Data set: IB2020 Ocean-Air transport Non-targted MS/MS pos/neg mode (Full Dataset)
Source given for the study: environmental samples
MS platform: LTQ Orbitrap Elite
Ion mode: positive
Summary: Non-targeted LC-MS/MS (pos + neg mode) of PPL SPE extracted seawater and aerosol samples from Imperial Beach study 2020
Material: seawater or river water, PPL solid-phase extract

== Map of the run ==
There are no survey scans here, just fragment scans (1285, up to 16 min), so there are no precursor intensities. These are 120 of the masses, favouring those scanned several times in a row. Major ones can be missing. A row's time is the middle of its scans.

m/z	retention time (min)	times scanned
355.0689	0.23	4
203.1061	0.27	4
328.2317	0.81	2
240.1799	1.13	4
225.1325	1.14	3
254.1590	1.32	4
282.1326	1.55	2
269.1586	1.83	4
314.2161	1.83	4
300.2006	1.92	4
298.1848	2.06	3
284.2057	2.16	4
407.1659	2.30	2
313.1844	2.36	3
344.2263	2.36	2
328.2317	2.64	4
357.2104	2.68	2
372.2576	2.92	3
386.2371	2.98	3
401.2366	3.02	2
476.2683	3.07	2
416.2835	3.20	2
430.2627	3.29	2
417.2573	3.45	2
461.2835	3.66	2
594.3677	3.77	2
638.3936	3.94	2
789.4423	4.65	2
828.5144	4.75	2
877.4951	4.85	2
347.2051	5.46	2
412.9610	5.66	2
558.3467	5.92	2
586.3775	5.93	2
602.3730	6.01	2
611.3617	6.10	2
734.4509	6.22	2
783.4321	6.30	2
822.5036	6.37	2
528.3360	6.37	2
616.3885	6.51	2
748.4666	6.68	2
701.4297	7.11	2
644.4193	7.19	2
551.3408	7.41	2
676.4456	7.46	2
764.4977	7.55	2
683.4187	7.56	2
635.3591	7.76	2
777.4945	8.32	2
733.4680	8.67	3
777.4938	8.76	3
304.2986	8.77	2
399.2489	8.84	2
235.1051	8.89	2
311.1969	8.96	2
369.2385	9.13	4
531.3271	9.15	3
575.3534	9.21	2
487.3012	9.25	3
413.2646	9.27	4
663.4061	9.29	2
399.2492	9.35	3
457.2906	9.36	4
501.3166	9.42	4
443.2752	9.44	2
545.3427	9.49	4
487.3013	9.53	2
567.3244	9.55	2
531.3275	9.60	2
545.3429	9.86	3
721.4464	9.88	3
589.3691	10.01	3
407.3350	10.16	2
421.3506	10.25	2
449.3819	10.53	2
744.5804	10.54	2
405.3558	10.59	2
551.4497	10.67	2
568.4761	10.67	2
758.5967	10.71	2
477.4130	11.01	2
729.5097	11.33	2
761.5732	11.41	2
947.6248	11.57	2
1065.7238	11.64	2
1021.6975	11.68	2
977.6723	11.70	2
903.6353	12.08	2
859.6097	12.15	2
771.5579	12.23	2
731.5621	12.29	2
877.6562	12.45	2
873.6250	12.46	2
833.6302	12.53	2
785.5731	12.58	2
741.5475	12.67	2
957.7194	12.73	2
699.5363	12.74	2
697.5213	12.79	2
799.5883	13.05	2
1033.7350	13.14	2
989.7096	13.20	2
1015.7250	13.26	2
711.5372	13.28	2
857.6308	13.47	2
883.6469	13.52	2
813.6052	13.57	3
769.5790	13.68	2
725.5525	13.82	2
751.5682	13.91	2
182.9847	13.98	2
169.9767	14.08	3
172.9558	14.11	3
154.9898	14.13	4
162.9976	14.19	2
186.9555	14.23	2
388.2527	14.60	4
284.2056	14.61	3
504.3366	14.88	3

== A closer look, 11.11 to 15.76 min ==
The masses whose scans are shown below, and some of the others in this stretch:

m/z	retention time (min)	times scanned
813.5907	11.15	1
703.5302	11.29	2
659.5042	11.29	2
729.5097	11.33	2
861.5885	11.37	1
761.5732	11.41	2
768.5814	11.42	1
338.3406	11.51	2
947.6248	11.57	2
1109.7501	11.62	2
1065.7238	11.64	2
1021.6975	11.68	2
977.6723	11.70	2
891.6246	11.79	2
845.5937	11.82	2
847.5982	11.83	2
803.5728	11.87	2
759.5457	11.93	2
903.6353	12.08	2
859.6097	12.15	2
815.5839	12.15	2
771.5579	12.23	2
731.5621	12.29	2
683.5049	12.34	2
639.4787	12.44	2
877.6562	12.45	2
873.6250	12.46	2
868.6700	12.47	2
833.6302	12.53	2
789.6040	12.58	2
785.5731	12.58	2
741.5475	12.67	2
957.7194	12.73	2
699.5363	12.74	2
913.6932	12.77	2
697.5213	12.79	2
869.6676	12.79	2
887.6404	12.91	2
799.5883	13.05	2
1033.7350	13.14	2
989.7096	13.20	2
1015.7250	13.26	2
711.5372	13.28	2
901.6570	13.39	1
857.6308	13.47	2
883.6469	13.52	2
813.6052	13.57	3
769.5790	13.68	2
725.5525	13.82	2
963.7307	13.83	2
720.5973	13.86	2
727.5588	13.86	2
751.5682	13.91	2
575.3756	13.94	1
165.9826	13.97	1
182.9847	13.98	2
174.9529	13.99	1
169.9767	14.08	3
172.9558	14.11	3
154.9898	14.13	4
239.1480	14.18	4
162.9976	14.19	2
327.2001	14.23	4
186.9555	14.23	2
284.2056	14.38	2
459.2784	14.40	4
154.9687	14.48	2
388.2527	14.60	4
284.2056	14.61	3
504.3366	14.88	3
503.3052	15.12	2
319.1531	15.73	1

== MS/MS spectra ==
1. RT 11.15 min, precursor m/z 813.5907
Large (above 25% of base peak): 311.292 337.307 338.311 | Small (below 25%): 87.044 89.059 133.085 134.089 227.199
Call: Best ion formula, uncertain: C42H85O14+.
Fragment ions: 87.044 = C4H7O2+; 89.059 = C4H9O2+; 227.199 = C14H27O2+; 311.292 = C20H39O2+; 337.307 = C22H41O2+

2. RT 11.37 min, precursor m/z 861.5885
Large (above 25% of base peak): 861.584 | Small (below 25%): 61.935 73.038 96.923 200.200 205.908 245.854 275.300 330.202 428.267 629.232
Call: Ion formula C44H86NaO14+; adduct and structure open. This ion alone may not settle the call.

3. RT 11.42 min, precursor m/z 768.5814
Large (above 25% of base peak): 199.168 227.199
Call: Likely CCCCCCCCCCCC(=O)OCCOCCOCCOCCOCCOCCOCCOCCOCCOC(=O)CCCCCCCCC or a close isomer (C40H78O12, [M+NH4]+). Likely class: Glycerolipids.
Fragment ions: 199.168 = C12H23O2+; 227.199 = C14H27O2+

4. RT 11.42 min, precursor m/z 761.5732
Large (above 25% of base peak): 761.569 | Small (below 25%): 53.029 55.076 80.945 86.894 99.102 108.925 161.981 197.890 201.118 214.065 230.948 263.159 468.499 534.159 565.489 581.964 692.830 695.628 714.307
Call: Best ion formula, uncertain: C45H78NO8+. The selected precursor is its M+1 isotope peak.

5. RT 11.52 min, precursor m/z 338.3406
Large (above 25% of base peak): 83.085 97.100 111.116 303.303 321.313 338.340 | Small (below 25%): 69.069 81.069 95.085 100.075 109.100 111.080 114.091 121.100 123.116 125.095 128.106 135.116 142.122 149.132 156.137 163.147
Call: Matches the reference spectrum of FA 22:1 amide: C22H43NO, ion [M+H]+. Double-bond position and branching are not determined.
Fragment ions: 81.069 = C6H9+; 83.085 = C6H11+; 95.085 = C7H11+; 97.100 = C7H13+; 100.075 = C5H10NO+; 109.100 = C8H13+; 111.080 = C7H11O+; 111.116 = C8H15+; 114.091 = C6H12NO+; 121.100 = C9H13+; 123.116 = C9H15+; 125.095 = C8H13O+; 128.106 = C7H14NO+; 135.116 = C10H15+; 142.122 = C8H16NO+; 149.132 = C11H17+; 156.137 = C9H18NO+; 163.147 = C12H19+; 303.303 = C22H39+; 321.313 = C22H41O+; 338.340 = precursor

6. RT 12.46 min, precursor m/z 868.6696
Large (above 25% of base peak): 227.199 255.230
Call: Likely formula C46H90O13 ([M+NH4]+, ion C46H94NO13+).
Chance of each structure for C46H90O13 [M+NH4]+: CCCCCCCCCCCCCC(=O)OCCOCCOCCOCCOCCOCCOCCOCCOCCOCCOC(=O)CCCCCCCCCCC (in silico), p=0.22; none of these, p=0.78
Fragment ions: 227.199 = C14H27O2+; 255.230 = C16H31O2+

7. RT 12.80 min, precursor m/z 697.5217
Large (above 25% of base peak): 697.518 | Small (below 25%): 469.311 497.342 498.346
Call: Likely formula C38H74O9 ([M+Na]+, ion C38H74NaO9+). This scan alone may not settle the call.
Chance of each structure for C38H74O9 [M+Na]+: CCCCCCCCCCCCCC(=O)OCCOCCOCCOCCOCCOCCOC(=O)CCCCCCCCCCC (in silico), p=0.09; CCCCCCCCCCCCCC(=O)OCC(COC(COCCO)COCCO)OC(=O)CCCCCCCCCCCCC, p=0.03; none of these, p=0.88
Fragment ions: 469.311 = C24H46NaO7+; 497.342 = C26H50NaO7+; 697.518 = precursor

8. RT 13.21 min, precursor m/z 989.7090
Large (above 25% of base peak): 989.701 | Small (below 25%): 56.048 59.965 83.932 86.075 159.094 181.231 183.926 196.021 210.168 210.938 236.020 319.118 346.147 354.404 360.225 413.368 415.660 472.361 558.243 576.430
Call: Best ion formula, uncertain: C52H102NaO15+. This ion alone may not settle the call.

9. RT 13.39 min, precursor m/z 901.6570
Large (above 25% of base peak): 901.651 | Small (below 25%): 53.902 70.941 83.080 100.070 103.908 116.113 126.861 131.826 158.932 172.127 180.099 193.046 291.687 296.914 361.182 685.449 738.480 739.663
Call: Best ion formula, uncertain: C48H94NaO13+. This ion alone may not settle the call.

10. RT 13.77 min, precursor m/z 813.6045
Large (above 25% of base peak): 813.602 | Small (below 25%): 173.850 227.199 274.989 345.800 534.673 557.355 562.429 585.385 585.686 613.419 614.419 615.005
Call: Best ion formula, uncertain: C44H86NaO11+. This ion alone may not settle the call.

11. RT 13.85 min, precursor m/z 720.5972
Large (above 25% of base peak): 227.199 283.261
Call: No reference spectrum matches. Ranked ion formulas (unconfirmed): C40H82NO9+, score 0.18.

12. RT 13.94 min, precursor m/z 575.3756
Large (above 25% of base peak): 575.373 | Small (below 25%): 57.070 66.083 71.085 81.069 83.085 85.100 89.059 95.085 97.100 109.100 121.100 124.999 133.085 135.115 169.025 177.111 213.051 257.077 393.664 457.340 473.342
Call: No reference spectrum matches. No confident formula. By mass alone: 135.115 C10H15+, 121.100 C9H13+, 109.100 C8H13+, 97.100 C7H13+, 95.085 C7H11+, 89.059 C4H9O2+, 85.100 C6H13+, 83.085 C6H11+, 81.069 C6H9+, 71.085 C5H11+, 57.070 C4H9+. Often a marker: 89.059 (polyethylene glycol unit); isomers are possible.

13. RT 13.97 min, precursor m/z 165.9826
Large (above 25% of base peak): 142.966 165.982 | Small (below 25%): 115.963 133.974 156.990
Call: Likely inorganic or metal-containing ion.

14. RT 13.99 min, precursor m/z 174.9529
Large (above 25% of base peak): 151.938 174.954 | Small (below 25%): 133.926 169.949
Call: Likely inorganic or metal-containing ion.

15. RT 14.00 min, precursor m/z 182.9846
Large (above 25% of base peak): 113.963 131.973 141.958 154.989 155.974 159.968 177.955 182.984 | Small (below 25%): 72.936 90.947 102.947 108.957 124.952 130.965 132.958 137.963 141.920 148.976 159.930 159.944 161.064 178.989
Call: Likely inorganic or metal-containing ion.

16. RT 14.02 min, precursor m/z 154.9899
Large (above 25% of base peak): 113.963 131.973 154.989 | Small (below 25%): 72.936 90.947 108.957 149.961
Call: Likely inorganic or metal-containing ion.

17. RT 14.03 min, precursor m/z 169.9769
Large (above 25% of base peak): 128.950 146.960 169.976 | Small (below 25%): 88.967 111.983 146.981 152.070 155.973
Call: Likely inorganic or metal-containing ion.

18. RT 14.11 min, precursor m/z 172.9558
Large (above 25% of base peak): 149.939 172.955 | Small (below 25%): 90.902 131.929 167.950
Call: Likely inorganic or metal-containing ion.

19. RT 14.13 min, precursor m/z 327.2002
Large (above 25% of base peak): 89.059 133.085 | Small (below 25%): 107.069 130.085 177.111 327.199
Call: Likely heptaethylene glycol, OCCOCCOCCOCCOCCOCCOCCO or a close isomer (C14H30O8, [M+H]+).
Chance of each structure for C14H30O8 [M+H]+: heptaethylene glycol, OCCOCCOCCOCCOCCOCCOCCO, p=0.44; none of these, p=0.56
Fragment ions: 89.059 = C4H9O2+; 107.069 = C4H11O3+; 177.111 = C8H17O4+; 327.199 = precursor

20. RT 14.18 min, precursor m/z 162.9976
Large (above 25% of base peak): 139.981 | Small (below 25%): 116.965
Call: Likely inorganic or metal-containing ion.

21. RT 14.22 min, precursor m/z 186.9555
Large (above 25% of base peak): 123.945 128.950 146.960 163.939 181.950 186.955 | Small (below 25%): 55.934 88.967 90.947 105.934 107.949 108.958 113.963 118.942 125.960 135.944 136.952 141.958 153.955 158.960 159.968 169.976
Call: Likely inorganic or metal-containing ion.

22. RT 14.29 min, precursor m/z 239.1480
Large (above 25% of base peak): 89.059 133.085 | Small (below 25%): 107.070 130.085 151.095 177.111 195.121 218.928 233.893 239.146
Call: Likely pentaethylene glycol, OCCOCCOCCOCCOCCO or a close isomer (C10H22O6, [M+H]+).
Chance of each structure for C10H22O6 [M+H]+: pentaethylene glycol, OCCOCCOCCOCCOCCO, p=0.44; none of these, p=0.56
Fragment ions: 89.059 = C4H9O2+; 107.070 = C4H11O3+; 151.095 = C6H15O4+; 177.111 = C8H17O4+; 195.121 = C8H19O5+; 239.146 = precursor

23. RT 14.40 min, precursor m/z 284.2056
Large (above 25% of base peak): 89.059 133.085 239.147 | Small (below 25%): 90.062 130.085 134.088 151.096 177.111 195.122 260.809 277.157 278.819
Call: Likely formula C12H26O6 ([M+NH4]+, ion C12H30NO6+). This scan alone may not settle the call.
Chance of each structure for C12H26O6 [M+NH4]+: 3,6,9,12,15-Pentaoxaheptadecan-1-ol, CCOCCOCCOCCOCCOCCO, p=0.44; none of these, p=0.56
Fragment ions: 89.059 = C4H9O2+; 151.096 = C6H15O4+; 239.147 = C10H23O6+

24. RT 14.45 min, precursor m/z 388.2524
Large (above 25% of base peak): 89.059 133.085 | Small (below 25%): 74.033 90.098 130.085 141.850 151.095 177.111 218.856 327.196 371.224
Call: Likely Octaethylene glycol, OCCOCCOCCOCCOCCOCCOCCOCCO (C16H34O9, [M+NH4]+). Likely class: Organooxygen compounds.
Chance of each structure for C16H34O9 [M+NH4]+: Octaethylene glycol, OCCOCCOCCOCCOCCOCCOCCOCCO, p=0.88; none of these, p=0.12
Fragment ions: 89.059 = C4H9O2+; 151.095 = C6H15O4+; 177.111 = C8H17O4+; 371.224 = C16H35O9+

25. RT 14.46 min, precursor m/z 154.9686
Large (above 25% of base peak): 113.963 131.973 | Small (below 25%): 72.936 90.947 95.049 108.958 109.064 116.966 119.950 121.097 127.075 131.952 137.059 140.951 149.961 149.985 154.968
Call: Likely inorganic or metal-containing ion.

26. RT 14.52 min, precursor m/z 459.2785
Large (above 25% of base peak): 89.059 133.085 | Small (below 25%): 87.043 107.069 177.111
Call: Likely decaethylene glycol, OCCOCCOCCOCCOCCOCCOCCOCCOCCOCCO or a close isomer (C20H42O11, [M+H]+).
Chance of each structure for C20H42O11 [M+H]+: decaethylene glycol, OCCOCCOCCOCCOCCOCCOCCOCCOCCOCCO, p=0.45; none of these, p=0.55
Fragment ions: 87.043 = C4H7O2+; 89.059 = C4H9O2+; 107.069 = C4H11O3+; 177.111 = C8H17O4+

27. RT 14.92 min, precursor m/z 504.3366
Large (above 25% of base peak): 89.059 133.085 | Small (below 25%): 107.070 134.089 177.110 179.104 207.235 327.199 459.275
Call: Tentatively CCOCCOCCOCCOCCOCCOCCOCCOCCOCCOCCO (C22H46O11, [M+NH4]+).
Chance of each structure for C22H46O11 [M+NH4]+: CCOCCOCCOCCOCCOCCOCCOCCOCCOCCOCCO, p=0.61; OCCOCCOCCOCCOCCCCOCCOCCOCCOCCOCCO, p=0.03; none of these, p=0.36
Fragment ions: 89.059 = C4H9O2+; 107.070 = C4H11O3+; 177.110 = C8H17O4+; 327.199 = C14H31O8+; 459.275 = C20H43O11+

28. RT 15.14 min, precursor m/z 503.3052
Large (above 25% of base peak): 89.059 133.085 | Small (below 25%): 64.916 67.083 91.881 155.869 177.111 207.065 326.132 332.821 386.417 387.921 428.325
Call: Tentatively undecaethylene glycol, OCCOCCOCCOCCOCCOCCOCCOCCOCCOCCOCCO (C22H46O12, [M+H]+). This scan alone may not settle the call.
Chance of each structure for C22H46O12 [M+H]+: undecaethylene glycol, OCCOCCOCCOCCOCCOCCOCCOCCOCCOCCOCCO, p=0.64; none of these, p=0.36
Fragment ions: 89.059 = C4H9O2+; 177.111 = C8H17O4+

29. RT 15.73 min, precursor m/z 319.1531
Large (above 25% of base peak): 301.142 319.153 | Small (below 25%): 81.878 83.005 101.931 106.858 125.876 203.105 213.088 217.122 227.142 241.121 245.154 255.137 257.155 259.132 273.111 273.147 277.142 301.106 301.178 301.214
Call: Ion formula C18H23O5+; adduct and structure open.

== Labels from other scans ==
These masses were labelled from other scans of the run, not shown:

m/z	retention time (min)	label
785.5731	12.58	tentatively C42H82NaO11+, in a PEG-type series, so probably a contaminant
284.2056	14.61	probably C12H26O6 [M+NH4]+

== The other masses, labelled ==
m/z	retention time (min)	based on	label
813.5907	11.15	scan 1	tentatively C42H85O14+
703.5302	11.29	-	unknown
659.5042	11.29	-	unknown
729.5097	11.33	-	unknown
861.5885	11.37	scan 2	probably C44H86NaO14+
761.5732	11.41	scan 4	perhaps an isotope peak of C45H78NO8+
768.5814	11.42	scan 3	likely CCCCCCCCCCCC(=O)OCCOCCOCCOCCOCCOCCOCCOCCOCCOC(=O)CCCCCCCCC or an isomer, C40H78O12 [M+NH4]+, usually a lab contaminant
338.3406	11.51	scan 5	putatively FA 22:1 amide, C22H43NO [M+H]+, usually a lab contaminant
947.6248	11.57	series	likely a PEG-type polymer or detergent, in a series 44.026 Da apart in neutral mass
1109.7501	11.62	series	likely a PEG-type polymer or detergent, in a series 44.026 Da apart in neutral mass
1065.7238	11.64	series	likely a PEG-type polymer or detergent, in a series 44.026 Da apart in neutral mass
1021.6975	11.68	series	likely a PEG-type polymer or detergent, in a series 44.026 Da apart in neutral mass
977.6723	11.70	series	likely a PEG-type polymer or detergent, in a series 44.026 Da apart in neutral mass
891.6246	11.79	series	likely a PEG-type polymer or detergent, in a series 44.026 Da apart in neutral mass
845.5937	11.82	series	likely a PEG-type polymer or detergent, in a series 44.026 Da apart in neutral mass
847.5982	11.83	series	likely a PEG-type polymer or detergent, in a series 44.026 Da apart in neutral mass
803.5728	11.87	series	likely a PEG-type polymer or detergent, in a series 44.026 Da apart in neutral mass
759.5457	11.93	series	likely a PEG-type polymer or detergent, in a series 44.026 Da apart in neutral mass
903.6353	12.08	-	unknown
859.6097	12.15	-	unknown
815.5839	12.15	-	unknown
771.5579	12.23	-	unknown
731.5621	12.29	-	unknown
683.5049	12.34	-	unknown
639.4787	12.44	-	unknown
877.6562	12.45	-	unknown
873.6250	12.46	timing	probably [M+Na]+ of the molecule that gives 868.6700 (C46H90O13)
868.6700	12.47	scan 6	probably C46H90O13 [M+NH4]+
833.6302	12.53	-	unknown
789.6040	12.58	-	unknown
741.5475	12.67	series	likely a PEG-type polymer or detergent, in a series 44.026 Da apart in neutral mass
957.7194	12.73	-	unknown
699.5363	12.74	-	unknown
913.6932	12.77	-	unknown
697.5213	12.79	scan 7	probably C38H74O9 [M+Na]+, in a PEG-type series, so probably a contaminant
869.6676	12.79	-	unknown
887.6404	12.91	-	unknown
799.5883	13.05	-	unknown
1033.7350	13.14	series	likely a PEG-type polymer or detergent, in a series 44.026 Da apart in neutral mass
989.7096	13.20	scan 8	tentatively C52H102NaO15+, in a PEG-type series, so probably a contaminant
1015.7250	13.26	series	likely a PEG-type polymer or detergent, in a series 44.026 Da apart in neutral mass
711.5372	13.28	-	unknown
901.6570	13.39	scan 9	tentatively C48H94NaO13+, in a PEG-type series, so probably a contaminant
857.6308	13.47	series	likely a PEG-type polymer or detergent, in a series 44.026 Da apart in neutral mass
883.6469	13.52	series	likely a PEG-type polymer or detergent, in a series 44.026 Da apart in neutral mass
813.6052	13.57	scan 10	tentatively C44H86NaO11+, in a PEG-type series, so probably a contaminant
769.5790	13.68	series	likely a PEG-type polymer or detergent, in a series 44.026 Da apart in neutral mass
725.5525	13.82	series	likely a PEG-type polymer or detergent, in a series 44.026 Da apart in neutral mass
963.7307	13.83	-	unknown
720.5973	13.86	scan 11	unknown
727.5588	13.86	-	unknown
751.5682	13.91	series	likely a PEG-type polymer or detergent, in a series 44.026 Da apart in neutral mass
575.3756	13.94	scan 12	unknown
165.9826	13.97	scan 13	probably an inorganic or metal-containing ion
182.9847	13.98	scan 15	probably an inorganic or metal-containing ion
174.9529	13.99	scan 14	probably an inorganic or metal-containing ion
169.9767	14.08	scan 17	probably an inorganic or metal-containing ion
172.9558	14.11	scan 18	probably an inorganic or metal-containing ion
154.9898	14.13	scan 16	probably an inorganic or metal-containing ion
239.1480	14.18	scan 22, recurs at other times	likely pentaethylene glycol or an isomer, C10H22O6 [M+H]+, usually a lab contaminant (perhaps background, or a peak's tail)
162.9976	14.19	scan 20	probably an inorganic or metal-containing ion
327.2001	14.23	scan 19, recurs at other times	likely heptaethylene glycol or an isomer, C14H30O8 [M+H]+, usually a lab contaminant (perhaps background, or a peak's tail)
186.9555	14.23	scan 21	probably an inorganic or metal-containing ion
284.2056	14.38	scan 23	probably C12H26O6 [M+NH4]+
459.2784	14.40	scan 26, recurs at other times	likely decaethylene glycol or an isomer, C20H42O11 [M+H]+, usually a lab contaminant (perhaps background, or a peak's tail)
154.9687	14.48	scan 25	probably an inorganic or metal-containing ion
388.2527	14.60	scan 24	likely Octaethylene glycol, C16H34O9 [M+NH4]+, usually a lab contaminant
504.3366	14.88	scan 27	tentatively CCOCCOCCOCCOCCOCCOCCOCCOCCOCCOCCO, C22H46O11 [M+NH4]+, usually a lab contaminant
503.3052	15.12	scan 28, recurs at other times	tentatively undecaethylene glycol, C22H46O12 [M+H]+, usually a lab contaminant (perhaps background, or a peak's tail)
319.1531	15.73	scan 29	probably C18H23O5+

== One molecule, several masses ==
- At 12.47 min, 2 masses probably come from one molecule, C46H90O13: 868.6700 [M+NH4]+ and 873.6250 [M+Na]+.